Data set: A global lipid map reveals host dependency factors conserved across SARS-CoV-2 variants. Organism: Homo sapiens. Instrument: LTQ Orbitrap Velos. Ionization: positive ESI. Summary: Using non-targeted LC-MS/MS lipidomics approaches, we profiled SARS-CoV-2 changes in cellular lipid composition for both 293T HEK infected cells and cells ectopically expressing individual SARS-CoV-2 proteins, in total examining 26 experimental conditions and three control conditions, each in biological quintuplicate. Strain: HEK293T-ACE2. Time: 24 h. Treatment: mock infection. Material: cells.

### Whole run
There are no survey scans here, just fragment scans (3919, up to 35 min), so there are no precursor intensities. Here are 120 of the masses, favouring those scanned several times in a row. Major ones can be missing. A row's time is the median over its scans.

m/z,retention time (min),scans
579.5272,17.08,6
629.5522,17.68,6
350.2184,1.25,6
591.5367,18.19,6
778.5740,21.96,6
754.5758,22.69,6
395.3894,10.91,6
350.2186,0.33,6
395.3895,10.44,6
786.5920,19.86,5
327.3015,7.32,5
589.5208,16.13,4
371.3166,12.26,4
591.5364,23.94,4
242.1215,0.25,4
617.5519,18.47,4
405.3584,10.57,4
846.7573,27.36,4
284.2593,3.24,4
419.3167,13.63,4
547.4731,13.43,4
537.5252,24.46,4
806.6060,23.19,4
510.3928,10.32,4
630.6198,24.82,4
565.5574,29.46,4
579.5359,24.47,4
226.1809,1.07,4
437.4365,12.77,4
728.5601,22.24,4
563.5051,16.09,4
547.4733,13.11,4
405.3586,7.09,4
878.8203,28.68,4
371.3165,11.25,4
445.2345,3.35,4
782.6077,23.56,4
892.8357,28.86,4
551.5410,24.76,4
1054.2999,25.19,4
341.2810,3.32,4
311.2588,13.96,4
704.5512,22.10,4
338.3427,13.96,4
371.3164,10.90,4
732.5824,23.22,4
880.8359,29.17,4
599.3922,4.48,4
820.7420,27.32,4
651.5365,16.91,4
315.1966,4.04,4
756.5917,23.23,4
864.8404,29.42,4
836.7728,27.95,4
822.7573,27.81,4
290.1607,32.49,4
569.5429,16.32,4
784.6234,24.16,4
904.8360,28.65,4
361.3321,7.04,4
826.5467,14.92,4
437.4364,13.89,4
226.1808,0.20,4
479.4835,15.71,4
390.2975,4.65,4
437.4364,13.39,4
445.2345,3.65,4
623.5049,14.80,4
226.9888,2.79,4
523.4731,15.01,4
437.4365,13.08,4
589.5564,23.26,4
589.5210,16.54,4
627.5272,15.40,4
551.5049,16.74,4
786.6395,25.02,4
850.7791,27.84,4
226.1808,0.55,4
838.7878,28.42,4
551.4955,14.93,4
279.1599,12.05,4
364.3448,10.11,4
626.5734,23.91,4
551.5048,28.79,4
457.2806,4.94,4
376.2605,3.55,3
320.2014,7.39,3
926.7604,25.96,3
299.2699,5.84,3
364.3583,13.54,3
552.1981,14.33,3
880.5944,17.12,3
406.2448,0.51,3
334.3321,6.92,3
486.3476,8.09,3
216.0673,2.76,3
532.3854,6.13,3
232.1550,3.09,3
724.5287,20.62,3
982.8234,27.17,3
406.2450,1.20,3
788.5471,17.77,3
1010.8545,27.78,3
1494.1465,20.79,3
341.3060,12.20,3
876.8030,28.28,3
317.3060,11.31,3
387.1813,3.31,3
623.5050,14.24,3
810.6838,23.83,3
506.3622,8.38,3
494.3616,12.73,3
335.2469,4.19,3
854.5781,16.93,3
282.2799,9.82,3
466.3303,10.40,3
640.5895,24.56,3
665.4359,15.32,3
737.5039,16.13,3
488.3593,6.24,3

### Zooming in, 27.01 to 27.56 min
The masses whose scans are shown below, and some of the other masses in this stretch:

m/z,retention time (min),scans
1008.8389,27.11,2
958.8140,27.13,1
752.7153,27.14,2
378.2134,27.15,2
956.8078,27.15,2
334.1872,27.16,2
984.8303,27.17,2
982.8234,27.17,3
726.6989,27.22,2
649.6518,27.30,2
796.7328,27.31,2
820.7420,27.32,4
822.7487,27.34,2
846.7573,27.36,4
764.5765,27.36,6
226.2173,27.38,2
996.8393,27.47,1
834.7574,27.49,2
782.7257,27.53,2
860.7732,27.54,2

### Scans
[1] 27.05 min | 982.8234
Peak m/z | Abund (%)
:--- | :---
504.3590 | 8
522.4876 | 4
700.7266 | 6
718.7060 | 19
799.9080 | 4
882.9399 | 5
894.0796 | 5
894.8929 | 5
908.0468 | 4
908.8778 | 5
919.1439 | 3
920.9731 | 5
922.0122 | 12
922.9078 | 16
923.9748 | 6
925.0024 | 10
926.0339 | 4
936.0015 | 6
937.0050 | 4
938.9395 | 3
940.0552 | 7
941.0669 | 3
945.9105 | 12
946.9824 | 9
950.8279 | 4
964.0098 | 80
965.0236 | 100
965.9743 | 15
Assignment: Ion formula probably C58H113NO8P+. This ion alone may not settle the call.

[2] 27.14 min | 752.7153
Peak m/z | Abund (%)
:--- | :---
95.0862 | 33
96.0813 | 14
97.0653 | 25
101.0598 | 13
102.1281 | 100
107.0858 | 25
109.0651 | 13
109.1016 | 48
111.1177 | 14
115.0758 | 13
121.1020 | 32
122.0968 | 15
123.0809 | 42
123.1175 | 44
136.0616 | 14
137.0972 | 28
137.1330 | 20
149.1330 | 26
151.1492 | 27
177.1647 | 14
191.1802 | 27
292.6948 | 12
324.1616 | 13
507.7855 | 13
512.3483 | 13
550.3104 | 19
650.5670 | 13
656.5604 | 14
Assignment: Ion formula probably C47H94NO5+. A better scan would help confirm this.

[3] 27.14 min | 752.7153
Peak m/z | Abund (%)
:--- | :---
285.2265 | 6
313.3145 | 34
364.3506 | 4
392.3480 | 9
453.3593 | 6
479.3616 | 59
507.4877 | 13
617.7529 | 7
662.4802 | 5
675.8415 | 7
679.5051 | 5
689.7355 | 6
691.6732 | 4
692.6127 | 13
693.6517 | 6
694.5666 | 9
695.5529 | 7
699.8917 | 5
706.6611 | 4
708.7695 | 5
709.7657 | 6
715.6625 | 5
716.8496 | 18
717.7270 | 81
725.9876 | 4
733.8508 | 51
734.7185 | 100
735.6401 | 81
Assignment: Ion formula probably C47H94NO5+. A better scan would help confirm this. Some main peaks are unassigned, so the spectrum may be mixed.

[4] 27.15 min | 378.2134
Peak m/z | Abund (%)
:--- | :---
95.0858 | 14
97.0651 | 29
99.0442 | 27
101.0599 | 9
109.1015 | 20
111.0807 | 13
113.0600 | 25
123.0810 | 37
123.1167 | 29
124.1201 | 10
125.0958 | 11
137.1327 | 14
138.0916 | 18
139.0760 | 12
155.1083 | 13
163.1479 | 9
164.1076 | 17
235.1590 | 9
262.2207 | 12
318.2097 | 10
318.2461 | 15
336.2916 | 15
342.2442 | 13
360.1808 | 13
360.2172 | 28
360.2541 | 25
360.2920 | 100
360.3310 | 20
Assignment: Fragments with one fitting formula: 164.1076 C10H14NO+, 123.1167 C9H15+, 123.0810 C8H11O+, 109.1015 C8H13+, 95.0858 C7H11+.

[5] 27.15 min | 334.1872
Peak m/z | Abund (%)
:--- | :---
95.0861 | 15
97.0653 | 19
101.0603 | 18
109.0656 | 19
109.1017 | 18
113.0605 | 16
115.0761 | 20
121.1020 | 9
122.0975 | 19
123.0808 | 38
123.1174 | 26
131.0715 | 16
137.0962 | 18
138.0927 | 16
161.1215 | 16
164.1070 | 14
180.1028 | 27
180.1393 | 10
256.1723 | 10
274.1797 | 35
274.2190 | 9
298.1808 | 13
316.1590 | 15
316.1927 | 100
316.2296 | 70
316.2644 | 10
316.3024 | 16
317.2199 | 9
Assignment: Ion formula probably C15H28NO7+. The call may need more than this one scan.

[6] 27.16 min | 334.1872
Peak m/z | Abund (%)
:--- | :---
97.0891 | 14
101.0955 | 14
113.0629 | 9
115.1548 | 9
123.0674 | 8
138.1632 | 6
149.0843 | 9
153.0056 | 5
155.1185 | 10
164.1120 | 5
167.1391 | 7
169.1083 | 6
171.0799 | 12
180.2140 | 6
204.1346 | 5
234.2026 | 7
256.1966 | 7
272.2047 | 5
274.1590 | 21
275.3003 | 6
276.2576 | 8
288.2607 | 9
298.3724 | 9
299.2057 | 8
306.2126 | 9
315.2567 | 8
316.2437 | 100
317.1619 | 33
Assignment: Neutral losses: NH3 to 317.1619. Fragments with one fitting formula: 169.1083 C7H13N4O+, 155.1185 C8H15N2O+.

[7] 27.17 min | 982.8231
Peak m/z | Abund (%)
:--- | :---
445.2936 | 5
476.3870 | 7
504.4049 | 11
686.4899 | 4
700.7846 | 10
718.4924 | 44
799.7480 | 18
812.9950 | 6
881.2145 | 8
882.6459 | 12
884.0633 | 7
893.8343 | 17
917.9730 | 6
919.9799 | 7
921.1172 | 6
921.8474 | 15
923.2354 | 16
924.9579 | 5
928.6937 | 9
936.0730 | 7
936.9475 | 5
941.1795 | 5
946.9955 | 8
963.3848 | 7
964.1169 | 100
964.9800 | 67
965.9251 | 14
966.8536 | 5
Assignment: Composition C58H113NO8P+; not identified further. This ion alone may not settle the call.

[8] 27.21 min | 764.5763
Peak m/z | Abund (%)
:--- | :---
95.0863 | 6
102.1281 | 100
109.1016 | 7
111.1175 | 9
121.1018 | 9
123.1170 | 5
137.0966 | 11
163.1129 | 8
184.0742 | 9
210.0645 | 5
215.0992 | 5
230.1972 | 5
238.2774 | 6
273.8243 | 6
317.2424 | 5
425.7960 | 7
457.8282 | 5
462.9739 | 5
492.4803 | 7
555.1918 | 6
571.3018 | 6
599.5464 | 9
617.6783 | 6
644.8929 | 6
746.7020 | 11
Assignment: Fragments with one fitting formula: 163.1129 C11H15O+, 137.0966 C9H13O+, 121.1018 C9H13+, 111.1175 C8H15+, 102.1281 C6H16N+.

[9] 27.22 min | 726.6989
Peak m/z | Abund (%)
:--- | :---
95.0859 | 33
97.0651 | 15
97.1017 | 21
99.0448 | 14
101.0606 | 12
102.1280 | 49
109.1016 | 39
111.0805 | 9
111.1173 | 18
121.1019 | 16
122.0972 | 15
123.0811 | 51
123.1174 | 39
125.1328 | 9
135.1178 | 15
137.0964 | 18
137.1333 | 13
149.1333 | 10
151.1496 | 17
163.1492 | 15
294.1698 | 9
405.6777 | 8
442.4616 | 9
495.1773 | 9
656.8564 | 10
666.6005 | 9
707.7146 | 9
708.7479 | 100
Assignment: Composition C45H92NO5+; not identified further. A better scan would help confirm this.

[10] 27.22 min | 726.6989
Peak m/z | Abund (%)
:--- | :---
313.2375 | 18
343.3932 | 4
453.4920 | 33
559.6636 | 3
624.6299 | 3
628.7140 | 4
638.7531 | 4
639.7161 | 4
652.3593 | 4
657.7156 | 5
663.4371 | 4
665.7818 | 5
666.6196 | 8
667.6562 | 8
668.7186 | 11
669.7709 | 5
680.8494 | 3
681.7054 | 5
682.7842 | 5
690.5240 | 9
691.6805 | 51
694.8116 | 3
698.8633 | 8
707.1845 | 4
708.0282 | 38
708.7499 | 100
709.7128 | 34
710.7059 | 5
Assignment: Composition C45H92NO5+; not identified further. A better scan would help confirm this.

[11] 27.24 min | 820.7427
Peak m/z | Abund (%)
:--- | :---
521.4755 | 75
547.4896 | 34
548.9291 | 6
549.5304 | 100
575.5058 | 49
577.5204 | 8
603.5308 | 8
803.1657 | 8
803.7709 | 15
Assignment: Assigned ions: 577.5204 C37H69O4+, 575.5058 C37H67O4+. Ion formula probably C51H98NO6+.

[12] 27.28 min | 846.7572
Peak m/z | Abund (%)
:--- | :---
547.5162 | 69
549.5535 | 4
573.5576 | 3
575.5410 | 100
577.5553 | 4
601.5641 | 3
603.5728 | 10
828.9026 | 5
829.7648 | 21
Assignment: Ion formula probably C53H100NO6+.

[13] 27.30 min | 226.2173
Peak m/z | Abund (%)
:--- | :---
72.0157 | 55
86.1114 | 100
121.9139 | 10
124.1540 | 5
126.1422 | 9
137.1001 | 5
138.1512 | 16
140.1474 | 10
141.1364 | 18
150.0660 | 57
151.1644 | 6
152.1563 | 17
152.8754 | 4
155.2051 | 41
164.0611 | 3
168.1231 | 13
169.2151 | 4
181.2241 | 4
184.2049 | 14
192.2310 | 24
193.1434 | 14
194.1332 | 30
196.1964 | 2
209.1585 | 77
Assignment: Ion formula probably C14H28NO+. A better scan would help confirm this. Some main peaks are unassigned, so the spectrum may be mixed.

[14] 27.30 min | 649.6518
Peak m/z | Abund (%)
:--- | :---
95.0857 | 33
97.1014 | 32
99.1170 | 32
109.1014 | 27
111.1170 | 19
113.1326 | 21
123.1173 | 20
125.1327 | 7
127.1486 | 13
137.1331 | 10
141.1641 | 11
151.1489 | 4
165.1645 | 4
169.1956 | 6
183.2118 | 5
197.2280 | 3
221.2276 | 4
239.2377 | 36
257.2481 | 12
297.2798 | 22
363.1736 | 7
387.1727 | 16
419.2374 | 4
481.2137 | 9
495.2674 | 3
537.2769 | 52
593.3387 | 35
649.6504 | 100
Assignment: Fragments with one fitting formula: 113.1326 C8H17+, 109.1014 C8H13+, 99.1170 C7H15+, 97.1014 C7H13+, 95.0857 C7H11+.

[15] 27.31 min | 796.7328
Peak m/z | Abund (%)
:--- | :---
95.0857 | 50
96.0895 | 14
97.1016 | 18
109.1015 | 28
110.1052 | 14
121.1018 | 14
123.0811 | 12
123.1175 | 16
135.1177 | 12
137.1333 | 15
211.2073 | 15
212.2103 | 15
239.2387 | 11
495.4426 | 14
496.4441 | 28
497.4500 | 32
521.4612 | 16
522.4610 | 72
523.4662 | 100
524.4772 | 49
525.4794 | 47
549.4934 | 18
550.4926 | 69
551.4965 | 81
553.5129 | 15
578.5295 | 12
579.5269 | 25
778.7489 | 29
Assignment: Fragments with one fitting formula: 137.1333 C10H17+, 123.1175 C9H15+, 109.1015 C8H13+, 97.1016 C7H13+, 95.0857 C7H11+.

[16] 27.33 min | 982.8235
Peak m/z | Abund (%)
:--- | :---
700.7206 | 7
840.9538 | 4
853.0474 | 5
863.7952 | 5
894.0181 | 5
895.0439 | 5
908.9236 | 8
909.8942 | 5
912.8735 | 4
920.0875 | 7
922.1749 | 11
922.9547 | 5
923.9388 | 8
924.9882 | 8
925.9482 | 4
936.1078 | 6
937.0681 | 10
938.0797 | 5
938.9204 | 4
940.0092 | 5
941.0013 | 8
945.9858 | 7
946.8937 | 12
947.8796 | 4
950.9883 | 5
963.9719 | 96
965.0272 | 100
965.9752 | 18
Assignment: Ion formula probably C58H113NO8P+. This ion alone may not settle the call. Some main peaks are unassigned, so the spectrum may be mixed.

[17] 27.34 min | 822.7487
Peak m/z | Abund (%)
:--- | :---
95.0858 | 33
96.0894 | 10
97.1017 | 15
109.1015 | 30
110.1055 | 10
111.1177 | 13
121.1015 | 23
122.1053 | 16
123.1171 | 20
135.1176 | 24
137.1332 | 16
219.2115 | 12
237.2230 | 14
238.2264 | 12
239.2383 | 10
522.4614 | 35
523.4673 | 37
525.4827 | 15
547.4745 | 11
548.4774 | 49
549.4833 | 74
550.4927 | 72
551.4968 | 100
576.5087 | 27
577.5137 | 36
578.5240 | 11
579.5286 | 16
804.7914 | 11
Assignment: Ion formula probably C51H98NO6+. What was isolated is the M+2 isotope of that ion.

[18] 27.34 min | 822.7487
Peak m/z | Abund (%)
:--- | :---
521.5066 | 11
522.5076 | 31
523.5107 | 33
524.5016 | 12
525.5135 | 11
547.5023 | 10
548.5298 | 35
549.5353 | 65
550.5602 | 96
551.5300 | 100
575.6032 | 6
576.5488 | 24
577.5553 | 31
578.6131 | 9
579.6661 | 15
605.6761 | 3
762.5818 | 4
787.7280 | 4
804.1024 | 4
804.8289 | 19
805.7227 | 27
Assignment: Neutral losses: NH3 to 805.7227. Ion formula probably C51H98NO6+. What was isolated is the M+2 isotope of that ion.

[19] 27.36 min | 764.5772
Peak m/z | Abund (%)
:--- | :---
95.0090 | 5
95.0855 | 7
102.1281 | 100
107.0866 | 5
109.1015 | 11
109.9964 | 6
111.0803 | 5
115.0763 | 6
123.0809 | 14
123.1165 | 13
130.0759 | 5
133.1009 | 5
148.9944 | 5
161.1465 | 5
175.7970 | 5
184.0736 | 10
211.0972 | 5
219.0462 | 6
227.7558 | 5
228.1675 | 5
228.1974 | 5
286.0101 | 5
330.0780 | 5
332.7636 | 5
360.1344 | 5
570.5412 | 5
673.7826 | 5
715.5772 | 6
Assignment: Fragments with one fitting formula: 123.1165 C9H15+, 123.0809 C8H11O+, 109.1015 C8H13+, 102.1281 C6H16N+, 95.0855 C7H11+.

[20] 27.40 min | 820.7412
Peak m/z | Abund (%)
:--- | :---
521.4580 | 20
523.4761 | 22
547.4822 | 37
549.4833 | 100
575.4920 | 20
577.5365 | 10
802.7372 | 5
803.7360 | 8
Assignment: Composition C51H98NO6+; not identified further. A better scan would help confirm this.

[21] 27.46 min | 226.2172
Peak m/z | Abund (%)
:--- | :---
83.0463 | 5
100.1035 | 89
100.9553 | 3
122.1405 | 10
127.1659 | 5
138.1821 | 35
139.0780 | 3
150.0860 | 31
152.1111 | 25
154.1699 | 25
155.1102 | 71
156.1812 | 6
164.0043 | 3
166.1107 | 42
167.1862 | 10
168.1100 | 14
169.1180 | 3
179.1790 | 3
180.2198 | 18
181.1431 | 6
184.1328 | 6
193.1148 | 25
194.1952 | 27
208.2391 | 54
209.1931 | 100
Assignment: Ion formula probably C14H28NO+. Some main peaks are unassigned, so the spectrum may be mixed.

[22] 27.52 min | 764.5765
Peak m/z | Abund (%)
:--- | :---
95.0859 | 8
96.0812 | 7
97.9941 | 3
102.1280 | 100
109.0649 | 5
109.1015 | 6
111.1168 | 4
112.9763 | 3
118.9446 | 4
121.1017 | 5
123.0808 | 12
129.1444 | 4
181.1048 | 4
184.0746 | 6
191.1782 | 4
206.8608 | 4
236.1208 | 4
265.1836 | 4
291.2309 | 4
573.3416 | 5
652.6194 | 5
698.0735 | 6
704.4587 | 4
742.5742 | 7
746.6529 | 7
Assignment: Fragments with one fitting formula: 123.0808 C8H11O+, 109.1015 C8H13+, 102.1280 C6H16N+, 96.0812 C6H10N+, 95.0859 C7H11+.

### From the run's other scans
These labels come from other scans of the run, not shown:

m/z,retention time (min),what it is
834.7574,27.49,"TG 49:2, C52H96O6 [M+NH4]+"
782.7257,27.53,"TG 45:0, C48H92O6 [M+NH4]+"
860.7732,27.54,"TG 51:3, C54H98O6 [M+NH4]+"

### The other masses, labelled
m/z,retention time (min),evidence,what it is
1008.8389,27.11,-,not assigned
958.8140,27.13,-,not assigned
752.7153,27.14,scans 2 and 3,tentatively C47H94NO5+
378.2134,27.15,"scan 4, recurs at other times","not assigned (perhaps background, or a peak's tail)"
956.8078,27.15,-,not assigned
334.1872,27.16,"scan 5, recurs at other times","tentatively C15H28NO7+ (perhaps background, or a peak's tail)"
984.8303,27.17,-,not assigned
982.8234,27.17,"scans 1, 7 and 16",tentatively C58H113NO8P+
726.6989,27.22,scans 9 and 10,probably C45H92NO5+
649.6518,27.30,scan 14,not assigned
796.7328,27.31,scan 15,not assigned
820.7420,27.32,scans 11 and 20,tentatively C51H98NO6+
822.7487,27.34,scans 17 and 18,perhaps an isotope peak of C51H98NO6+
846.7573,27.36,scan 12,tentatively C53H100NO6+
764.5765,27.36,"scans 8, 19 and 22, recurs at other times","not assigned (perhaps background, or a peak's tail)"
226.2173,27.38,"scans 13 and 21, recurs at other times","tentatively C14H28NO+ (the spectrum may be mixed) (perhaps background, or a peak's tail)"
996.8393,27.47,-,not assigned